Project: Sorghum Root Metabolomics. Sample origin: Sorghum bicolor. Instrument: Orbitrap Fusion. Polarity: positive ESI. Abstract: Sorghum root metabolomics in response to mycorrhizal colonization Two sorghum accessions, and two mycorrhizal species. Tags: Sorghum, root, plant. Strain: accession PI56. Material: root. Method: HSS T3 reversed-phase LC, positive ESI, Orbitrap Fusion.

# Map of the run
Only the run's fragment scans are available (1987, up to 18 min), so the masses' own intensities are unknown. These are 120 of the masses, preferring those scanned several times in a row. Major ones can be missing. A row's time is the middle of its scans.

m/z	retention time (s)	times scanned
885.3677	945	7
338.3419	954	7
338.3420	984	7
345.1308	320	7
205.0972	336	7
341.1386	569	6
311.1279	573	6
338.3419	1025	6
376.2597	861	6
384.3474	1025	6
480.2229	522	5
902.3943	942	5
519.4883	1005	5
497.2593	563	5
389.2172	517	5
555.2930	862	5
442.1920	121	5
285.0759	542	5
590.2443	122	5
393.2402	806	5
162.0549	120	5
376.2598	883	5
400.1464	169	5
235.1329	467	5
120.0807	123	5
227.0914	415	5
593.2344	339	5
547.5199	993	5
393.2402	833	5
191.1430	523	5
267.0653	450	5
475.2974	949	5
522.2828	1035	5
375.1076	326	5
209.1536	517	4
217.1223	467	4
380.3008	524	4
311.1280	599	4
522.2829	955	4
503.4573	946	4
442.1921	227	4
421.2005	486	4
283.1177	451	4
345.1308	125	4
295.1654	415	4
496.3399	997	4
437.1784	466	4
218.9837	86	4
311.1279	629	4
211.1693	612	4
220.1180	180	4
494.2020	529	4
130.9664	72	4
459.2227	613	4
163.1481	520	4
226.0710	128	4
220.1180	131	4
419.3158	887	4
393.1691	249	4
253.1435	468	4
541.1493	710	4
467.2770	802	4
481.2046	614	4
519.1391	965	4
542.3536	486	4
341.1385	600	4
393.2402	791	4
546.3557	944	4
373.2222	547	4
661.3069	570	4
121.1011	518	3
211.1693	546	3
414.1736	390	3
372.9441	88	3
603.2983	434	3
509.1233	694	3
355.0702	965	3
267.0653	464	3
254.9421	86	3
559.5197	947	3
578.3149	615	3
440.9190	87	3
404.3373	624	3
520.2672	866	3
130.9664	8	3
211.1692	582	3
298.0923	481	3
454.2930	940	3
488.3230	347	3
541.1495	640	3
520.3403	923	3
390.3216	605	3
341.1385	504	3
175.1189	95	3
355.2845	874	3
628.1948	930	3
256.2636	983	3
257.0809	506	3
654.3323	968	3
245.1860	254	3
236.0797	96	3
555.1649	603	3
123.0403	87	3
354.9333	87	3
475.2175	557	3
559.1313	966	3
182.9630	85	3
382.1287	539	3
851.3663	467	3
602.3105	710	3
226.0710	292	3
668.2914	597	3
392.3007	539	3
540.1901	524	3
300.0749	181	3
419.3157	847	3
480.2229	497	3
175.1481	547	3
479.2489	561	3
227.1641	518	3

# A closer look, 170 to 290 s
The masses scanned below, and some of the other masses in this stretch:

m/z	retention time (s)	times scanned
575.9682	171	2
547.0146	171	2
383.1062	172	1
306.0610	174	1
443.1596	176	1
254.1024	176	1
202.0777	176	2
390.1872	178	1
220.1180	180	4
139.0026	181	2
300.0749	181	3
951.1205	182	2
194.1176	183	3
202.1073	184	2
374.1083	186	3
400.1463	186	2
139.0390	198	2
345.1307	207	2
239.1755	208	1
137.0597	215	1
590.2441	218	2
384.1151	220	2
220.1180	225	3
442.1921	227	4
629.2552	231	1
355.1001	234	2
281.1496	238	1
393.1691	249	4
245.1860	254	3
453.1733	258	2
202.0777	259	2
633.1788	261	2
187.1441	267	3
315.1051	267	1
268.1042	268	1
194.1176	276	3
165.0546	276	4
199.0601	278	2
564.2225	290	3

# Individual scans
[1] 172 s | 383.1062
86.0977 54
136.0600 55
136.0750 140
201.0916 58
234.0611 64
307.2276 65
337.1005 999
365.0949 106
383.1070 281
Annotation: C14H20N2NaO9+ fits the precursor's mass; [M+Na]+ of C14H20N2O9. Structure not assigned.
Peaks:
383.1070 C14H20N2NaO9+ precursor
365.0949 C14H18N2NaO8+ (H2O lost)
337.1005 C13H18N2NaO7+ (CH2O2 lost)
234.0611 C8H12NO7+
136.0750 C8H10NO+
136.0600 C4H10NO4+

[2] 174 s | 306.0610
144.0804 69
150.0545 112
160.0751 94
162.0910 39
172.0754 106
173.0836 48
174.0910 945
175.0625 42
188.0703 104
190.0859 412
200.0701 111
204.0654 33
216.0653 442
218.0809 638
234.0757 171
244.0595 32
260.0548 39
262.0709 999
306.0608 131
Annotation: Level 4: C14H12NO7+.
Peaks:
306.0608 C14H12NO7+ precursor
262.0709 C13H12NO5+ (CO2 lost)
234.0757 C12H12NO4+ (C2O3 lost)
218.0809 C12H12NO3+ (C2O4 lost)
216.0653 C12H10NO3+ (C2H2O4 lost)
200.0701 C12H10NO2+
190.0859 C11H12NO2+
188.0703 C11H10NO2+
174.0910 C11H12NO+
172.0754 C11H10NO+
160.0751 C10H10NO+
150.0545 C8H8NO2+
144.0804 C10H10N+

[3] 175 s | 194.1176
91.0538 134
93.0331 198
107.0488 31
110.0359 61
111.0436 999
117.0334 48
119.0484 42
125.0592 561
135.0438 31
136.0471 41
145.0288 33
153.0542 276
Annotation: The ion is C11H16NO2+.
Peaks:
125.0592 C7H9O2+ (C4H7N lost)
119.0484 C8H7O+ (C3H9NO lost)
117.0334 C8H5O+
111.0436 C6H7O2+ (C5H9N lost)
93.0331 C6H5O+
91.0538 C7H7+

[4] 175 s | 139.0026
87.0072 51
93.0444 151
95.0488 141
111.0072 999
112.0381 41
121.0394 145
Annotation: The ion is C6H3O4+.
Peaks:
111.0072 C5H3O3+ (CO lost)

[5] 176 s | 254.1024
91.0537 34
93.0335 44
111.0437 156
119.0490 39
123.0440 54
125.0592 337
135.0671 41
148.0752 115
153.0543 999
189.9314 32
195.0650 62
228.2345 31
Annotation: Ion C12H16NO5+, likely [M+H]+ of C12H15NO5; structure open.
Peaks:
195.0650 C10H11O4+ (C2H5NO lost)
153.0543 C8H9O3+
148.0752 C9H10NO+
125.0592 C7H9O2+
123.0440 C7H7O2+
111.0437 C6H7O2+
93.0335 C6H5O+
Structure candidates for C12H15NO5 [M+H]+, most likely first:
N-Acetylvanilalanine, COc1cc(CC(NC(C)=O)C(=O)O)ccc1O 35%
2-acetamido-3-(3-hydroxy-4-methoxyphenyl)propanoic acid, COc1ccc(CC(NC(C)=O)C(=O)O)cc1O 3%
not listed 62%

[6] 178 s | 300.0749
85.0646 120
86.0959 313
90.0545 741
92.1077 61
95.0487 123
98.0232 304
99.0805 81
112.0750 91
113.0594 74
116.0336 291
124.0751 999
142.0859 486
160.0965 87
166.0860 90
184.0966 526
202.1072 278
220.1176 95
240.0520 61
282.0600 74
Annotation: Ion C9H18NO8S+, likely [M+H]+ of C9H17NO8S; structure open. Class: Carboxylic acids and derivatives.
Peaks:
240.0520 C7H14NO6S+ (C2H4O2 lost)
220.1176 C9H18NO5+ (SO3 lost)
202.1072 C9H16NO4+ (H2O4S lost)
160.0965 C7H14NO3+
142.0859 C7H12NO2+
124.0751 C7H10NO+
116.0336 C4H6NO3+
113.0594 C6H9O2+
112.0750 C6H10NO+
99.0805 C6H11O+
98.0232 C4H4NO2+
95.0487 C6H7O+
90.0545 C3H8NO2+
86.0959 C5H12N+
85.0646 C5H9O+
Structure candidates for C9H17NO8S [M+H]+, most likely first:
CC(C)(COS(=O)(=O)O)C(O)C(=O)NCCC(=O)O (in silico) 14%
CC(C)(CO)C(OS(=O)(=O)O)C(=O)NCCC(=O)O (in silico) 4%
CC(C)(CO)C(O)C(=O)NCCC(=O)OS(=O)(=O)O 3%
not listed 79%

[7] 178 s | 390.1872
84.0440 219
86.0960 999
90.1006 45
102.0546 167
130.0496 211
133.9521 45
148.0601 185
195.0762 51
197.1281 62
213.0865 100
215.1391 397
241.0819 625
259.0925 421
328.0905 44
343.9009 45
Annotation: [M+H]+ of C16H27N3O8; a weak lead is Leu-Glu-Glu, CC(C)CC(N)C(=O)NC(CCC(=O)O)C(=O)NC(CCC(=O)O)C(=O)O or something close to it. Class: Polypeptides.
Peaks:
259.0925 C10H15N2O6+
241.0819 C10H13N2O5+
215.1391 C10H19N2O3+
213.0865 C9H13N2O4+
197.1281 C10H17N2O2+
195.0762 C9H11N2O3+
148.0601 C5H10NO4+
130.0496 C5H8NO3+
102.0546 C4H8NO2+
86.0960 C5H12N+
84.0440 C4H6NO+
Structure candidates for C16H27N3O8 [M+H]+, most likely first:
Leu-Glu-Glu, CC(C)CC(N)C(=O)NC(CCC(=O)O)C(=O)NC(CCC(=O)O)C(=O)O 40%
Ile-Glu-Glu, CCC(C)C(N)C(=O)NC(CCC(=O)O)C(=O)NC(CCC(=O)O)C(=O)O 6%
not listed 54%

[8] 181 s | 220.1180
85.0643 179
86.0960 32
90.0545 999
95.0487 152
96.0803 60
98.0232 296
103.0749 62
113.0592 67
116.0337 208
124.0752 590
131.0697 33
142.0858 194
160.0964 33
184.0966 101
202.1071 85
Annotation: pantothenic acid, C9H17NO5, [M+H]+, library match (level 2). SMILES CC(C)(CO)C(O)C(=O)NCCC(=O)O. Class: Organic oxygen compounds > Organooxygen compounds.
Peaks:
202.1071 C9H16NO4+ (H2O lost)
184.0966 C9H14NO3+ (2 H2O lost)
142.0858 C7H12NO2+ (C2H6O3 lost)
124.0752 C7H10NO+
116.0337 C4H6NO3+
98.0232 C4H4NO2+
95.0487 C6H7O+
90.0545 C3H8NO2+
85.0643 C5H9O+

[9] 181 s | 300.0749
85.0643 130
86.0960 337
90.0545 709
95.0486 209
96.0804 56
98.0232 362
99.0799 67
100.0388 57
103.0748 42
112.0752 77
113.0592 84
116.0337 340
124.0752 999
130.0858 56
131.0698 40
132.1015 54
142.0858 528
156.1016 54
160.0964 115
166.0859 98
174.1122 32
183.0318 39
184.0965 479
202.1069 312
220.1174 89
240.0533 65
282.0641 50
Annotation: Ion C9H18NO8S+, likely [M+H]+ of C9H17NO8S; structure open.
Peaks:
282.0641 C9H16NO7S+ (H2O lost)
240.0533 C7H14NO6S+ (C2H4O2 lost)
220.1174 C9H18NO5+ (SO3 lost)
202.1069 C9H16NO4+ (H2O4S lost)
160.0964 C7H14NO3+
156.1016 C8H14NO2+
142.0858 C7H12NO2+
132.1015 C6H14NO2+
131.0698 C6H11O3+
130.0858 C6H12NO2+
124.0752 C7H10NO+
116.0337 C4H6NO3+
113.0592 C6H9O2+
112.0752 C6H10NO+
103.0748 C5H11O2+
100.0388 C4H6NO2+
99.0799 C6H11O+
98.0232 C4H4NO2+
96.0804 C6H10N+
95.0486 C6H7O+
90.0545 C3H8NO2+
86.0960 C5H12N+
85.0643 C5H9O+
Structure candidates for C9H17NO8S [M+H]+, most likely first:
CC(C)(COS(=O)(=O)O)C(O)C(=O)NCCC(=O)O (in silico) 14%
CC(C)(CO)C(OS(=O)(=O)O)C(=O)NCCC(=O)O (in silico) 4%
CC(C)(CO)C(O)C(=O)NCCC(=O)OS(=O)(=O)O 3%
not listed 79%

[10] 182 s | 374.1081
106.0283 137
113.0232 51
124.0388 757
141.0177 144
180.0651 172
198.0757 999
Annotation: The ion is C15H20NO10+. Class: Organooxygen compounds.
Peaks:
198.0757 C9H12NO4+
180.0651 C9H10NO3+
141.0177 C6H5O4+
124.0388 C6H6NO2+
113.0232 C5H5O3+
106.0283 C6H4NO+

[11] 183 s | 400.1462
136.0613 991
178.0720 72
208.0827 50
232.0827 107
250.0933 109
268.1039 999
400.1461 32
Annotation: Ion C15H22N5O8+, likely [M+H]+ of C15H21N5O8; structure open.
Peaks:
400.1461 C15H22N5O8+ precursor
268.1039 C10H14N5O4+
250.0933 C10H12N5O3+
232.0827 C10H10N5O2+
208.0827 C8H10N5O2+
178.0720 C7H8N5O+
136.0613 C5H6N5+
Structure candidates for C15H21N5O8 [M+H]+, most likely first:
OCC1OC(Nc2ncnc3c2ncn3C2OC(CO)C(O)C2O)C(O)C1O 15%
Nc1ncnc2c1ncn2C1OC(COC2OC(CO)C(O)C2O)C(O)C1O 4%
not listed 81%

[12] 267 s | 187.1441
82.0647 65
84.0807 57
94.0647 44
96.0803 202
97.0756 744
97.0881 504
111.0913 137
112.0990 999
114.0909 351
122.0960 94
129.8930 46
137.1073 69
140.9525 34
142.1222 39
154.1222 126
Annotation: Ion C9H19N2O2+, likely [M+H]+ of C9H18N2O2; structure open.
Peaks:
137.1073 C8H13N2+
122.0960 C8H12N+
114.0909 C6H12NO+ (C3H7NO lost)
111.0913 C6H11N2+ (C3H8O2 lost)
97.0756 C5H9N2+ (C4H10O2 lost)
96.0803 C6H10N+ (C3H9NO2 lost)
94.0647 C6H8N+
84.0807 C5H10N+
82.0647 C5H8N+

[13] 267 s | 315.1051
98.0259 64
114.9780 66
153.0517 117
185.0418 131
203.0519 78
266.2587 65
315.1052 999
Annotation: Ion C12H20NaO8+, likely [M+Na]+ of C12H20O8; structure open.
Peaks:
315.1052 C12H20NaO8+ precursor
203.0519 C6H12NaO6+
185.0418 C6H10NaO5+
153.0517 C6H10NaO3+

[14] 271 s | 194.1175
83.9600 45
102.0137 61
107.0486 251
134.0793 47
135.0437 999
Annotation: The ion is C11H16NO2+.
Peaks:
135.0437 C8H7O2+ (C3H9N lost)
107.0486 C7H7O+ (C4H9NO lost)

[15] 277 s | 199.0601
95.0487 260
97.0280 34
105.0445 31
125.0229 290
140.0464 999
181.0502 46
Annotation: Level 3: C9H10O5 | [M+H]+ | Syringic acid or isomer | COc1cc(C(=O)O)cc(OC)c1O.
Peaks:
140.0464 C7H8O3+•
125.0229 C6H5O3+ (C3H6O2 lost)
97.0280 C5H5O2+
95.0487 C6H7O+

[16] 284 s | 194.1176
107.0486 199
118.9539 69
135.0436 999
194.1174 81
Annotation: The ion is C11H16NO2+.
Peaks:
194.1174 C11H16NO2+ precursor
135.0436 C8H7O2+ (C3H9N lost)
107.0486 C7H7O+ (C4H9NO lost)

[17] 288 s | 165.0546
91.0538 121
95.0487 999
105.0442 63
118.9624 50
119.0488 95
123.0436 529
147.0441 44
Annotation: The ion is C9H9O3+.
Peaks:
147.0441 C9H7O2+ (H2O lost)
123.0436 C7H7O2+ (C2H2O lost)
119.0488 C8H7O+ (CH2O2 lost)
95.0487 C6H7O+ (C3H2O2 lost)
91.0538 C7H7+ (C2H2O3 lost)

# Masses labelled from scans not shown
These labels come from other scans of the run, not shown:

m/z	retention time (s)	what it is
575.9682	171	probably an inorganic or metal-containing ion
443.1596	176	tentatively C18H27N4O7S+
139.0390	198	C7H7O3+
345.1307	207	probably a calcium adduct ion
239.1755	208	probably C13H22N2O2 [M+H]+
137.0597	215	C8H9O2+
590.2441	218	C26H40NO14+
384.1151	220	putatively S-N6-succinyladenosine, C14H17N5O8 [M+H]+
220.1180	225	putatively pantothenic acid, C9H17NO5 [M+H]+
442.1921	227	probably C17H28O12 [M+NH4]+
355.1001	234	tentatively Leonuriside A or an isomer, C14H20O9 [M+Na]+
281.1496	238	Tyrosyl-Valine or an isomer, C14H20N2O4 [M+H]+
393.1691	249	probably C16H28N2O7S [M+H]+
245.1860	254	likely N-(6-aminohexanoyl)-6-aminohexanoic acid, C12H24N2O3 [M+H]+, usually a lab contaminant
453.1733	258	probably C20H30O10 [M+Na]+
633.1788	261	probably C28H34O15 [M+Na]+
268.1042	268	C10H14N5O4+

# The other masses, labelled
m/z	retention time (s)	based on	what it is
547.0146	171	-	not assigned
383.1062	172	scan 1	probably C14H20N2O9 [M+Na]+
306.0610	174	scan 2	C14H12NO7+
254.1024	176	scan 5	probably C12H15NO5 [M+H]+
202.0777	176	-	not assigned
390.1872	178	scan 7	tentatively Leu-Glu-Glu or an isomer, C16H27N3O8 [M+H]+
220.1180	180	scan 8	putatively pantothenic acid, C9H17NO5 [M+H]+
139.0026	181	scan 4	C6H3O4+
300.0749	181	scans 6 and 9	probably C9H17NO8S [M+H]+
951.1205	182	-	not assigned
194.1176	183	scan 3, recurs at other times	C11H16NO2+ (perhaps background, or a peak's tail)
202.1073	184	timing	probably [M+H-H2O]+ of the molecule that gives 220.1180 (putatively pantothenic acid)
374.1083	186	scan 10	C15H20NO10+
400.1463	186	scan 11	probably C15H21N5O8 [M+H]+
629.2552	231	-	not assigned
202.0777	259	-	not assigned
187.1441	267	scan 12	probably C9H18N2O2 [M+H]+
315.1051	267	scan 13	probably C12H20O8 [M+Na]+
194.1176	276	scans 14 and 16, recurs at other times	C11H16NO2+ (perhaps background, or a peak's tail)
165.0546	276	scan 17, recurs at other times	C9H9O3+ (perhaps background, or a peak's tail)
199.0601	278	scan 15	tentatively Syringic acid or an isomer, C9H10O5 [M+H]+
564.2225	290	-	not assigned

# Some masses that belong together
- At 180 s, 2 masses probably come from one molecule, putatively pantothenic acid (C9H17NO5): 220.1180 [M+H]+ and 202.1073 [M+H-H2O]+.